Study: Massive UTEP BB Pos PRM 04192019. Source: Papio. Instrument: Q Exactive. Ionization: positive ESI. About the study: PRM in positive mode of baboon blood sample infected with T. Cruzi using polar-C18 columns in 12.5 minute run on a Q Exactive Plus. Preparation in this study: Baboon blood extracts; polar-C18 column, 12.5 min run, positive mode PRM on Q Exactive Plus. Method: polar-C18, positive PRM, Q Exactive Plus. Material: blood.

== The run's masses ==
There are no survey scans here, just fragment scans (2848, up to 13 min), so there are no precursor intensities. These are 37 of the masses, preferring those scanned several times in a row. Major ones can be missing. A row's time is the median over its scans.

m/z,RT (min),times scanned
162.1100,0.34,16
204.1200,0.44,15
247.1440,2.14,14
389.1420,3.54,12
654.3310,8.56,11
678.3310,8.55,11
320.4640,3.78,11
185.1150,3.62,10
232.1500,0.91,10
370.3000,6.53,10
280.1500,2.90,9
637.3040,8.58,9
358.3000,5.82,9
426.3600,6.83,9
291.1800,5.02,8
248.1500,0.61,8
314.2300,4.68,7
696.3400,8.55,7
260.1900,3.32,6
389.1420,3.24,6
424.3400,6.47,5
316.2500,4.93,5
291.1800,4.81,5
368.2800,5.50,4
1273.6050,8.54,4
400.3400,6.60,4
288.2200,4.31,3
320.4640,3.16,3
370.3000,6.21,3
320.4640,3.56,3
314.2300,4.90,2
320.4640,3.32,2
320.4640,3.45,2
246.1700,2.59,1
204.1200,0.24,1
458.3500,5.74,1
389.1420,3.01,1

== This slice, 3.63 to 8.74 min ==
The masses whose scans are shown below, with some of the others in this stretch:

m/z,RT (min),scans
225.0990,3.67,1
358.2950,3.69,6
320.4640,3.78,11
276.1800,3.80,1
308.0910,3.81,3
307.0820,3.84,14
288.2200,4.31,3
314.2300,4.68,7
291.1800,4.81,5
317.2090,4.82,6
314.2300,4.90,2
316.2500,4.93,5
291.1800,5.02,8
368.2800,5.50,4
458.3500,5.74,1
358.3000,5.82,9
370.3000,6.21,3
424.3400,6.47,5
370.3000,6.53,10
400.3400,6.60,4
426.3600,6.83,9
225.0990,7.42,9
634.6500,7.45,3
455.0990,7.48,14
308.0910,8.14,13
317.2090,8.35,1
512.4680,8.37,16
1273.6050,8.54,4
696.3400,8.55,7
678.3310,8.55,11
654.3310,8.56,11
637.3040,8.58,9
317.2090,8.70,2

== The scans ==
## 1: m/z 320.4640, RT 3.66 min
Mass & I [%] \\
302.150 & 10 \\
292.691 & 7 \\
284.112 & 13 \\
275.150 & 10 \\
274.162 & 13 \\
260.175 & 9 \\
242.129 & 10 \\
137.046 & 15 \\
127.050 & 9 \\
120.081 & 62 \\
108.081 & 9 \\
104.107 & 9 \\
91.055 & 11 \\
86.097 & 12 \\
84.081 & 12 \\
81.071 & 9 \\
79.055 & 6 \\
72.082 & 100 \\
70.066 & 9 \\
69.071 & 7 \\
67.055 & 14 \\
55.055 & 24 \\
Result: Low-mass fragments fit 120.081 C8H10N+, 108.081 C7H10N+, 104.107 C5H14NO+, 91.055 C7H7+, 86.097 C5H12N+, 84.081 C5H10N+, 81.071 C6H9+, 79.055 C6H7+, 72.082 C4H10N+, 70.066 C4H8N+, 69.071 C5H9+, 67.055 C5H7+, 55.055 C4H7+. Often a marker: 120.081 (phenylalanine immonium); isomers are possible.

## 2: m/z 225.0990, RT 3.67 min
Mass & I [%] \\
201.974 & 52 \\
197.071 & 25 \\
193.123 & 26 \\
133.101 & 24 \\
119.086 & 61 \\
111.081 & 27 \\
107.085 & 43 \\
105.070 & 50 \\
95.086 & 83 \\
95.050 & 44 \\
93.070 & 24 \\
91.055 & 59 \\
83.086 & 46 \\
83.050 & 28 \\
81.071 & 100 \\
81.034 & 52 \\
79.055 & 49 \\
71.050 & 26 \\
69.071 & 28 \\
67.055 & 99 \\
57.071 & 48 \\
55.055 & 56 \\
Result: Candidate ion formulas, none certain: C9H13N4O3+, score 0.25. Low-mass fragments fit 133.101 C10H13+, 119.086 C9H11+, 105.070 C8H9+, 95.086 C7H11+, 93.070 C7H9+, 91.055 C7H7+, 83.086 C6H11+, 81.071 C6H9+, 79.055 C6H7+, 69.071 C5H9+, 67.055 C5H7+, 57.071 C4H9+, 55.055 C4H7+. Often a marker: 91.055 (benzyl or tropylium); isomers are possible.

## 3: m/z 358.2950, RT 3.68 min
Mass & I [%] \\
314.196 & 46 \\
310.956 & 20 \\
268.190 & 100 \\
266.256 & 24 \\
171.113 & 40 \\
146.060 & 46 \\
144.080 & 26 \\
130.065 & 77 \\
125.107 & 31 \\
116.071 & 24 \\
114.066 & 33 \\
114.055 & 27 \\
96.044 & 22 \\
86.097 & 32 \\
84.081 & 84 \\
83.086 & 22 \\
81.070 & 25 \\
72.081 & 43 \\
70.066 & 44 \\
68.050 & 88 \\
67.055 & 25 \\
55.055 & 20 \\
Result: Tentative composition C20H40NO4+. This scan alone may not settle the call.
Annotated peaks: 55.055 C4H7+; 67.055 C5H7+; 68.050 C4H6N+; 70.066 C4H8N+; 72.081 C4H10N+; 81.070 C6H9+; 83.086 C6H11+; 84.081 C5H10N+; 86.097 C5H12N+; 96.044 C5H6NO+; 114.055 C5H8NO2+; 116.071 C5H10NO2+; 130.065 C9H8N+; 144.080 C10H10N+

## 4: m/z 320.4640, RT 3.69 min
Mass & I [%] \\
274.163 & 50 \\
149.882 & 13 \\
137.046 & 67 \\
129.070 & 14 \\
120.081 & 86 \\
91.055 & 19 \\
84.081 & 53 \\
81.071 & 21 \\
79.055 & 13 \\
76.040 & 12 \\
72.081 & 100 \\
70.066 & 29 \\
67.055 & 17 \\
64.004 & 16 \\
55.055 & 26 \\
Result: Low-mass fragments fit 120.081 C8H10N+, 91.055 C7H7+, 84.081 C5H10N+, 81.071 C6H9+, 79.055 C6H7+, 76.040 C2H6NO2+, 72.081 C4H10N+, 70.066 C4H8N+, 67.055 C5H7+, 55.055 C4H7+. Often a marker: 120.081 (phenylalanine immonium), 91.055 (benzyl or tropylium), 84.081 (lysine or pipecolate immonium); isomers are possible.

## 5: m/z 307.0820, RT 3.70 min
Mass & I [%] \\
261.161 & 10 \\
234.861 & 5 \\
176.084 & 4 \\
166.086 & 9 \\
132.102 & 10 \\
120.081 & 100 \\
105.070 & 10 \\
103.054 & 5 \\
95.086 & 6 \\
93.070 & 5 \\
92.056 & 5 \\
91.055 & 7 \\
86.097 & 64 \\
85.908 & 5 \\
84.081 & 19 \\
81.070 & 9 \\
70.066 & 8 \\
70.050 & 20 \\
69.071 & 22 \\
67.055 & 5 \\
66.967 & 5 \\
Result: Tentative composition C16H11N4O3+. The call may need more than this one scan.

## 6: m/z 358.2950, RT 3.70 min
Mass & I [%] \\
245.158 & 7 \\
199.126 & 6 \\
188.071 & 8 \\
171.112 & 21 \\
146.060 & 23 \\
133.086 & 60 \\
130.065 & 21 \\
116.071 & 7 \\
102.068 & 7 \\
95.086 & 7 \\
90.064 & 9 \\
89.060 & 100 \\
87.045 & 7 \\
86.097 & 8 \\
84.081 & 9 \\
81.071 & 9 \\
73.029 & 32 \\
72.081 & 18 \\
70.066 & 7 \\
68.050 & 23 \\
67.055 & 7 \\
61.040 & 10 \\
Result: Tentative composition C20H40NO4+.
Annotated peaks: 67.055 C5H7+; 68.050 C4H6N+; 70.066 C4H8N+; 72.081 C4H10N+; 73.029 C3H5O2+; 81.071 C6H9+; 84.081 C5H10N+; 86.097 C5H12N+; 87.045 C4H7O2+; 95.086 C7H11+; 116.071 C5H10NO2+; 130.065 C9H8N+

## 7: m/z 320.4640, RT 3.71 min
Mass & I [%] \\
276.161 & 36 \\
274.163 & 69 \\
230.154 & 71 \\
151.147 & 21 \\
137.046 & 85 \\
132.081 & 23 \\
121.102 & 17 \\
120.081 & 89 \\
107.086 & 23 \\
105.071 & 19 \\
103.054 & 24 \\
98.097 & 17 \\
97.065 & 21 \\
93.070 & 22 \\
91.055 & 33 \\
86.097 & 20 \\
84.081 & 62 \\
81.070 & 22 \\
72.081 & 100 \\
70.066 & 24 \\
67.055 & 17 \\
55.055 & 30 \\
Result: Low-mass fragments fit 120.081 C8H10N+, 107.086 C8H11+, 105.071 C8H9+, 103.054 C8H7+, 98.097 C6H12N+, 93.070 C7H9+, 91.055 C7H7+, 86.097 C5H12N+, 84.081 C5H10N+, 81.070 C6H9+, 72.081 C4H10N+, 70.066 C4H8N+, 67.055 C5H7+, 55.055 C4H7+. Often a marker: 120.081 (phenylalanine immonium), 91.055 (benzyl or tropylium), 86.097 (leucine or isoleucine immonium); isomers are possible.

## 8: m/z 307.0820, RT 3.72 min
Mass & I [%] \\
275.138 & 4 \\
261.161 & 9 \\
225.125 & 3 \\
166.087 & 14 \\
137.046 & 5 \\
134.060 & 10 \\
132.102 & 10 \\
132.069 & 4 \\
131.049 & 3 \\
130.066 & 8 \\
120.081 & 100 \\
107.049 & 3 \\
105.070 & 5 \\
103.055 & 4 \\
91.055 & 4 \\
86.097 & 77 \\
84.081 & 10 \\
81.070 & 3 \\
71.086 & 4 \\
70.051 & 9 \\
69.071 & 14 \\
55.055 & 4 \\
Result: Low-mass fragments fit 130.066 C9H8N+, 120.081 C8H10N+, 86.097 C5H12N+, 84.081 C5H10N+, 69.071 C5H9+. Often a marker: 120.081 (phenylalanine immonium), 86.097 (leucine or isoleucine immonium); isomers are possible.

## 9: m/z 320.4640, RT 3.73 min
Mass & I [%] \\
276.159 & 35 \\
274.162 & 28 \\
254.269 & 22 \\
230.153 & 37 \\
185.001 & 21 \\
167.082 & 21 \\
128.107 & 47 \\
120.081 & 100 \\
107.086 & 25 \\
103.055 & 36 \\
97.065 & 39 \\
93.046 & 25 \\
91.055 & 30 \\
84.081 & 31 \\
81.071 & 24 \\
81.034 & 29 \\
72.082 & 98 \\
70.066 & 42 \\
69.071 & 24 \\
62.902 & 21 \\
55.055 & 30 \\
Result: Low-mass fragments fit 120.081 C8H10N+, 107.086 C8H11+, 103.055 C8H7+, 91.055 C7H7+, 84.081 C5H10N+, 81.071 C6H9+, 72.082 C4H10N+, 70.066 C4H8N+, 69.071 C5H9+, 55.055 C4H7+. Often a marker: 120.081 (phenylalanine immonium), 91.055 (benzyl or tropylium), 84.081 (lysine or pipecolate immonium); isomers are possible.

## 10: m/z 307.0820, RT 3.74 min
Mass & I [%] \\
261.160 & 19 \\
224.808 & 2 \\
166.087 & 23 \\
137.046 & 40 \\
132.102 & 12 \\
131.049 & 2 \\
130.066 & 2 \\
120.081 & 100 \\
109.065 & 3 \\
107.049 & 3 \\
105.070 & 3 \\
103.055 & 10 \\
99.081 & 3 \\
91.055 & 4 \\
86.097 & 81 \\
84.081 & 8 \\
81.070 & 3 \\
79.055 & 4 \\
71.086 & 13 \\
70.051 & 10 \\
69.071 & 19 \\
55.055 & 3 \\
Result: Tentative composition C16H11N4O3+. The call may need more than this one scan.

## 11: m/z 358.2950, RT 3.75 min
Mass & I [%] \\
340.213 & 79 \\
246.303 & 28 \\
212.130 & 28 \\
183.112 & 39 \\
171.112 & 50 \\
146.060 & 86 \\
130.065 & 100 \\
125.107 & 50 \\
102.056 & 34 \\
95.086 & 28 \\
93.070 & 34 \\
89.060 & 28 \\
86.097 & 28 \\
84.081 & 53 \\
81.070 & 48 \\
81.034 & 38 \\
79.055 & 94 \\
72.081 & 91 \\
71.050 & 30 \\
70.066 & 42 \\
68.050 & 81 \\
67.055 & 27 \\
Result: Tentative composition C20H40NO4+. This scan alone may not settle the call.
Annotated peaks: 67.055 C5H7+; 68.050 C4H6N+; 70.066 C4H8N+; 71.050 C4H7O+; 72.081 C4H10N+; 79.055 C6H7+; 81.034 C5H5O+; 81.070 C6H9+; 84.081 C5H10N+; 86.097 C5H12N+; 93.070 C7H9+; 95.086 C7H11+; 102.056 C4H8NO2+; 130.065 C9H8N+

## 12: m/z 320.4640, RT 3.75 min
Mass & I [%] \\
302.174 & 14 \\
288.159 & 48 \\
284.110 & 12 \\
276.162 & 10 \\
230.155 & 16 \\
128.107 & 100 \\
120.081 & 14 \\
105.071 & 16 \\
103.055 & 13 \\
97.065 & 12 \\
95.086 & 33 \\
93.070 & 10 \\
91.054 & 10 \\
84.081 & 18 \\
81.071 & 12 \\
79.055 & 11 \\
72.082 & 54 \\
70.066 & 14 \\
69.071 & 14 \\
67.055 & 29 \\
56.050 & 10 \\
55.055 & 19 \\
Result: Low-mass fragments fit 120.081 C8H10N+, 105.071 C8H9+, 103.055 C8H7+, 95.086 C7H11+, 93.070 C7H9+, 91.054 C7H7+, 84.081 C5H10N+, 81.071 C6H9+, 79.055 C6H7+, 72.082 C4H10N+, 70.066 C4H8N+, 69.071 C5H9+, 67.055 C5H7+, 56.050 C3H6N+, 55.055 C4H7+. Often a marker: 84.081 (lysine or pipecolate immonium); isomers are possible.

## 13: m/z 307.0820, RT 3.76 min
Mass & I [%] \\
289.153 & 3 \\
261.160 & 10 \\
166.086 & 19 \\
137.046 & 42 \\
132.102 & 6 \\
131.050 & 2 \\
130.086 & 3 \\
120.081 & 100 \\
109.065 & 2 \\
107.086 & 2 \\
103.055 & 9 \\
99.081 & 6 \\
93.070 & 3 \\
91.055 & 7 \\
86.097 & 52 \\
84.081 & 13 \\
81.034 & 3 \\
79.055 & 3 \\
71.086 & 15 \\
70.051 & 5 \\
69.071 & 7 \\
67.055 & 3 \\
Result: Low-mass fragments fit 120.081 C8H10N+, 103.055 C8H7+, 91.055 C7H7+, 86.097 C5H12N+, 84.081 C5H10N+, 71.086 C5H11+, 69.071 C5H9+. Often a marker: 120.081 (phenylalanine immonium), 86.097 (leucine or isoleucine immonium); isomers are possible.

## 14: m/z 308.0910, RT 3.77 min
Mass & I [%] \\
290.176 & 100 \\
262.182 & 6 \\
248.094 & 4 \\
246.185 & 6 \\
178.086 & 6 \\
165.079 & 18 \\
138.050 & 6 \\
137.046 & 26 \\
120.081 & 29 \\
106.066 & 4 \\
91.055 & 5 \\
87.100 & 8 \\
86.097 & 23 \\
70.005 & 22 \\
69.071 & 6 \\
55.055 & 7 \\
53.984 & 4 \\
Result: Low-mass fragments fit 120.081 C8H10N+, 91.055 C7H7+, 86.097 C5H12N+, 69.071 C5H9+, 55.055 C4H7+. Often a marker: 120.081 (phenylalanine immonium), 86.097 (leucine or isoleucine immonium); isomers are possible.

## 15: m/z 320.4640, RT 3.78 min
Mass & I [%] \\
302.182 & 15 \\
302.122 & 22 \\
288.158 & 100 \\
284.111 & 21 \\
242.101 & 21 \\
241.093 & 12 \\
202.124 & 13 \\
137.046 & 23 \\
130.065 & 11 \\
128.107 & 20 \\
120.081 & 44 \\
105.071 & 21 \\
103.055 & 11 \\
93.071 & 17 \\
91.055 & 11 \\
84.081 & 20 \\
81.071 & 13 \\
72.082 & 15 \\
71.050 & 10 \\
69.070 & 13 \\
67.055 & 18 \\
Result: Low-mass fragments fit 120.081 C8H10N+, 105.071 C8H9+, 103.055 C8H7+, 93.071 C7H9+, 91.055 C7H7+, 84.081 C5H10N+, 81.071 C6H9+, 72.082 C4H10N+, 69.070 C5H9+, 67.055 C5H7+. Often a marker: 120.081 (phenylalanine immonium), 84.081 (lysine or pipecolate immonium); isomers are possible.

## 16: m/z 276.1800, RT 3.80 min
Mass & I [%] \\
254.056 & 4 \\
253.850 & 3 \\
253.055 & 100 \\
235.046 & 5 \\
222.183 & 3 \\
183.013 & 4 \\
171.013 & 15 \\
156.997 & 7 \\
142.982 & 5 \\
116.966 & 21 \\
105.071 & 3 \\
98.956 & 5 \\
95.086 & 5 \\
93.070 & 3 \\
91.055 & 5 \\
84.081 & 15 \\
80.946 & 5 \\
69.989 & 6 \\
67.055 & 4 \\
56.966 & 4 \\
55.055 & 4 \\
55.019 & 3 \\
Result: Low-mass fragments fit 91.055 C7H7+, 84.081 C5H10N+. Often a marker: 84.081 (lysine or pipecolate immonium); isomers are possible.

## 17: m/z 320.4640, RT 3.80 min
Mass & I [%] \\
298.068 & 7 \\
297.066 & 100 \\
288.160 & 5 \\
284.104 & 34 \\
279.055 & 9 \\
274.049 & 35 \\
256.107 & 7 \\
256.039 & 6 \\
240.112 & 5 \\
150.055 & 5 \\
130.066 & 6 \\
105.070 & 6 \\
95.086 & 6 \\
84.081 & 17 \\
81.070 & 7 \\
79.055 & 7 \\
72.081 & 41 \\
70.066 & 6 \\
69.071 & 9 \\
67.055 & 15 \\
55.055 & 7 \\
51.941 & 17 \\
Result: Low-mass fragments fit 105.070 C8H9+, 95.086 C7H11+, 84.081 C5H10N+, 81.070 C6H9+, 79.055 C6H7+, 72.081 C4H10N+, 70.066 C4H8N+, 69.071 C5H9+, 67.055 C5H7+, 55.055 C4H7+. Often a marker: 84.081 (lysine or pipecolate immonium); isomers are possible.

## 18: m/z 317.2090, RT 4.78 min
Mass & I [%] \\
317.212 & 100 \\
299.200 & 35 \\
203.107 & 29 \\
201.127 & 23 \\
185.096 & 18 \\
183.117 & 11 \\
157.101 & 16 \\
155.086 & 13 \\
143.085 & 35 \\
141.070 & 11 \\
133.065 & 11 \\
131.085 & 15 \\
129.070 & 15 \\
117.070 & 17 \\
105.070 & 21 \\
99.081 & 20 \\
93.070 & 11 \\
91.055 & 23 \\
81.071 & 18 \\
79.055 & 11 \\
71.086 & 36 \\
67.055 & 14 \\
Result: The ion is C20H29O3+.
Annotated peaks: 67.055 C5H7+; 71.086 C5H11+; 79.055 C6H7+; 81.071 C6H9+; 91.055 C7H7+; 93.070 C7H9+; 99.081 C6H11O+; 105.070 C8H9+; 117.070 C9H9+; 129.070 C10H9+; 131.085 C10H11+; 133.065 C9H9O+; 141.070 C11H9+; 143.085 C11H11+; 155.086 C12H11+; 157.101 C12H13+; 183.117 C14H15+; 185.096 C13H13O+; 201.127 C14H17O+; 203.107 C13H15O2+; 299.200 C20H27O2+; 317.212 precursor

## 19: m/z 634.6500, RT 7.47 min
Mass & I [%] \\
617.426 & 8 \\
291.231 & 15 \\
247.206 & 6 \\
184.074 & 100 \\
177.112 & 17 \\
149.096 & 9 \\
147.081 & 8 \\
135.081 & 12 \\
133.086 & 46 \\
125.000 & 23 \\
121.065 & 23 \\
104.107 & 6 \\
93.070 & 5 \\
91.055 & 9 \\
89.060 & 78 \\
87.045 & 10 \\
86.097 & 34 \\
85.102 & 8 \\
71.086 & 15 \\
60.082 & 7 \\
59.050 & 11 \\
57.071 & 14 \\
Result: Low-mass fragments fit 104.107 C5H14NO+, 93.070 C7H9+, 91.055 C7H7+, 89.060 C4H9O2+, 87.045 C4H7O2+, 86.097 C5H12N+, 85.102 C6H13+, 71.086 C5H11+, 60.082 C3H10N+, 59.050 C3H7O+, 57.071 C4H9+. Often a marker: 89.060 (polyethylene glycol unit); isomers are possible.

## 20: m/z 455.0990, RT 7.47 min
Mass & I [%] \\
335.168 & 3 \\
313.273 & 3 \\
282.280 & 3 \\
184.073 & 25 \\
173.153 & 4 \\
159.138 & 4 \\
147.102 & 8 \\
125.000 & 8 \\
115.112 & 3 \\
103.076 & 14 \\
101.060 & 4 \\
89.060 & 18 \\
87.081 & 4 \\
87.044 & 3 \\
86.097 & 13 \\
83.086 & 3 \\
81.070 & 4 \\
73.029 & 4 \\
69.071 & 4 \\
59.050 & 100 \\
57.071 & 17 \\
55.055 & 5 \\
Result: Low-mass fragments fit 89.060 C4H9O2+, 86.097 C5H12N+, 59.050 C3H7O+, 57.071 C4H9+. Often a marker: 89.060 (polyethylene glycol unit); isomers are possible.

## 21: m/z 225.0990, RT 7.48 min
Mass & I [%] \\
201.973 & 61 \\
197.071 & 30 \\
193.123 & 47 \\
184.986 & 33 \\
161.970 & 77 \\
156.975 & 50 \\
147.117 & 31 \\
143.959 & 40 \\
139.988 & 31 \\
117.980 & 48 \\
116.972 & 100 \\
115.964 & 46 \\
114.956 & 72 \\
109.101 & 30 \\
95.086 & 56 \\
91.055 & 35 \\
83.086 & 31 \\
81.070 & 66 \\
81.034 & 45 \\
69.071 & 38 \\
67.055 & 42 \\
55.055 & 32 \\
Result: Reads as inorganic or metal-containing ion. This scan alone may not settle the call.

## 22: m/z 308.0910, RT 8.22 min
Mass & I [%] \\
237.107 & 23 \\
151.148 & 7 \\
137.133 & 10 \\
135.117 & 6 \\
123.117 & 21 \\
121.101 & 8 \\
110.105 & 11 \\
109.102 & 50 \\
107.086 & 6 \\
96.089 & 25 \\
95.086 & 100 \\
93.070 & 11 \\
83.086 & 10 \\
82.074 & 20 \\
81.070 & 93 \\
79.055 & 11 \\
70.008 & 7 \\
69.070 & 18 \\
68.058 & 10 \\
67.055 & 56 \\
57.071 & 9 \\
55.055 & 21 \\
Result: Formula only (level 4): ion C18H14NO4+; adduct uncertain.
Annotated peaks: 55.055 C4H7+; 67.055 C5H7+; 79.055 C6H7+

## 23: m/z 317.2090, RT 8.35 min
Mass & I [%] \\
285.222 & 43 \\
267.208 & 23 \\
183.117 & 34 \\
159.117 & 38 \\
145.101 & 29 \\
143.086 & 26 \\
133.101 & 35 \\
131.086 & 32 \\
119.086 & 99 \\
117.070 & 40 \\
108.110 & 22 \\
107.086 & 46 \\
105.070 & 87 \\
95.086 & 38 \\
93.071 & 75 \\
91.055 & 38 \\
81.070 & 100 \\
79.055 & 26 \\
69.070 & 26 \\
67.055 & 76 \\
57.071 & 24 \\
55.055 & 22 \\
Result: Tentative composition C20H29O3+.
Annotated peaks: 55.055 C4H7+; 57.071 C4H9+; 67.055 C5H7+; 69.070 C5H9+; 79.055 C6H7+; 81.070 C6H9+; 91.055 C7H7+; 93.071 C7H9+; 95.086 C7H11+; 105.070 C8H9+; 107.086 C8H11+; 117.070 C9H9+; 119.086 C9H11+; 131.086 C10H11+; 133.101 C10H13+; 143.086 C11H11+; 145.101 C11H13+; 159.117 C12H15+; 183.117 C14H15+

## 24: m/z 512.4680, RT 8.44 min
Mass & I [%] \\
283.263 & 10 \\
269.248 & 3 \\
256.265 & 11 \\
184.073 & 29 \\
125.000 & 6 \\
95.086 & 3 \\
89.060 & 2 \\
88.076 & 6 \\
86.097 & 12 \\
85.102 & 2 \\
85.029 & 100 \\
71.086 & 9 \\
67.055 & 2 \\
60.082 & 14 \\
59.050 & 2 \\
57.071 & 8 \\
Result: The ion is C31H62NO4+. Likely class: Fatty Acyls.
Annotated peaks: 57.071 C4H9+; 60.082 C3H10N+; 71.086 C5H11+; 85.029 C4H5O2+; 86.097 C5H12N+; 88.076 C4H10NO+; 256.265 C16H34NO+; 283.263 C18H35O2+

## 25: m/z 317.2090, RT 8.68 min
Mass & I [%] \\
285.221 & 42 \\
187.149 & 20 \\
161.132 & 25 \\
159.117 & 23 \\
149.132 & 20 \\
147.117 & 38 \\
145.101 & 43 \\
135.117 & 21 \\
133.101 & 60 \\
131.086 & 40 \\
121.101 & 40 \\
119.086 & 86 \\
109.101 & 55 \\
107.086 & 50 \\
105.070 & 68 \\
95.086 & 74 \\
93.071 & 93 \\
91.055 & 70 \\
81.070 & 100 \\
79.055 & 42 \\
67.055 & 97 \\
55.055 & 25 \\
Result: C20H29O3+; most likely C20H28O3 as [M+H]+. No structure assigned.
Annotated peaks: 55.055 C4H7+; 67.055 C5H7+; 79.055 C6H7+; 81.070 C6H9+; 91.055 C7H7+; 93.071 C7H9+; 95.086 C7H11+; 105.070 C8H9+; 107.086 C8H11+; 109.101 C8H13+; 119.086 C9H11+; 121.101 C9H13+; 131.086 C10H11+; 133.101 C10H13+; 135.117 C10H15+; 145.101 C11H13+; 147.117 C11H15+; 149.132 C11H17+; 159.117 C12H15+; 161.132 C12H17+; 187.149 C14H19+

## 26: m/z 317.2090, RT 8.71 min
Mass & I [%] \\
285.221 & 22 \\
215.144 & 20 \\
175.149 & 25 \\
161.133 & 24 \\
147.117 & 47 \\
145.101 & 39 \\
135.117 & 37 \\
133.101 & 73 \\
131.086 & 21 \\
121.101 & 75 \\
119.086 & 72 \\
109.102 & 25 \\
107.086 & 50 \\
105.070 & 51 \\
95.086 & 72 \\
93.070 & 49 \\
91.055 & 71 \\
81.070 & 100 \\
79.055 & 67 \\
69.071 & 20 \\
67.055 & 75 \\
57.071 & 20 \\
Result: Tentative composition C20H29O3+.
Annotated peaks: 57.071 C4H9+; 67.055 C5H7+; 69.071 C5H9+; 79.055 C6H7+; 81.070 C6H9+; 91.055 C7H7+; 93.070 C7H9+; 95.086 C7H11+; 105.070 C8H9+; 107.086 C8H11+; 109.102 C8H13+; 119.086 C9H11+; 121.101 C9H13+; 131.086 C10H11+; 133.101 C10H13+; 135.117 C10H15+; 145.101 C11H13+; 147.117 C11H15+; 161.133 C12H17+; 175.149 C13H19+; 215.144 C15H19O+
Candidates for C20H28O3 [M+H]+, with the chance of each: 10% hydroxyretinoate, CC(C=CC1=C(C)C(O)CCC1(C)C)=CC=CC(C)=CC(=O)O; 3% C=CC1(C)CC2CCC3C(C)(C(=O)O)CCCC3(C)C2=CC1=O; 87% not listed

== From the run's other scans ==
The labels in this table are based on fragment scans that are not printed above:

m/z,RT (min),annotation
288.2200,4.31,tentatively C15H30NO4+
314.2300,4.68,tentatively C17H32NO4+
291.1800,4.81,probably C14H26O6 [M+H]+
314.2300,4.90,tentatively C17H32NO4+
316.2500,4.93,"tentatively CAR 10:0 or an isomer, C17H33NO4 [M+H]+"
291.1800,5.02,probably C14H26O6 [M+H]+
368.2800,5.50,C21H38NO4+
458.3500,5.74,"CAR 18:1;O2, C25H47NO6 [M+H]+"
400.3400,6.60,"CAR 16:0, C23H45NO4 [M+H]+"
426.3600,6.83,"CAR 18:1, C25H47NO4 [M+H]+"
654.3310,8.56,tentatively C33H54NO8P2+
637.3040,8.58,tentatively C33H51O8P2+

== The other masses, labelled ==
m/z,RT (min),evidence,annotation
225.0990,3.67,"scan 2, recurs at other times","unknown (perhaps background, or a peak's tail)"
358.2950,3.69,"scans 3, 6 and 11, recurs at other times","tentatively C20H40NO4+ (perhaps background, or a peak's tail)"
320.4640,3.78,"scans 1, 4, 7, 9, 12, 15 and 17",unknown
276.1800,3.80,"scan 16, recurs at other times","unknown (perhaps background, or a peak's tail)"
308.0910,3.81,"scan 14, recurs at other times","unknown (perhaps background, or a peak's tail)"
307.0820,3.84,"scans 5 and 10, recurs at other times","tentatively C16H11N4O3+ (perhaps background, or a peak's tail)"
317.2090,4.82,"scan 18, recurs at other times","C20H29O3+ (perhaps background, or a peak's tail)"
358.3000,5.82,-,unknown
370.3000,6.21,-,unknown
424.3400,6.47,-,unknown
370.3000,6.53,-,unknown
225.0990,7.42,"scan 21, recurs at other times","probably an inorganic or metal-containing ion (perhaps background, or a peak's tail)"
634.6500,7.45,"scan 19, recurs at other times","unknown (perhaps background, or a peak's tail)"
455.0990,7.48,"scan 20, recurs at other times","unknown (perhaps background, or a peak's tail)"
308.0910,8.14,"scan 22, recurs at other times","C18H14NO4+ (perhaps background, or a peak's tail)"
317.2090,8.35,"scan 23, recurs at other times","tentatively C20H29O3+ (perhaps background, or a peak's tail)"
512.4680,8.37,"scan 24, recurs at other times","C31H62NO4+ (perhaps background, or a peak's tail)"
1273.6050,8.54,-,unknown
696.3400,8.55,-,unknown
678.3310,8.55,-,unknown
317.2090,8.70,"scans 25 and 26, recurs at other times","probably C20H28O3 [M+H]+ (perhaps background, or a peak's tail)"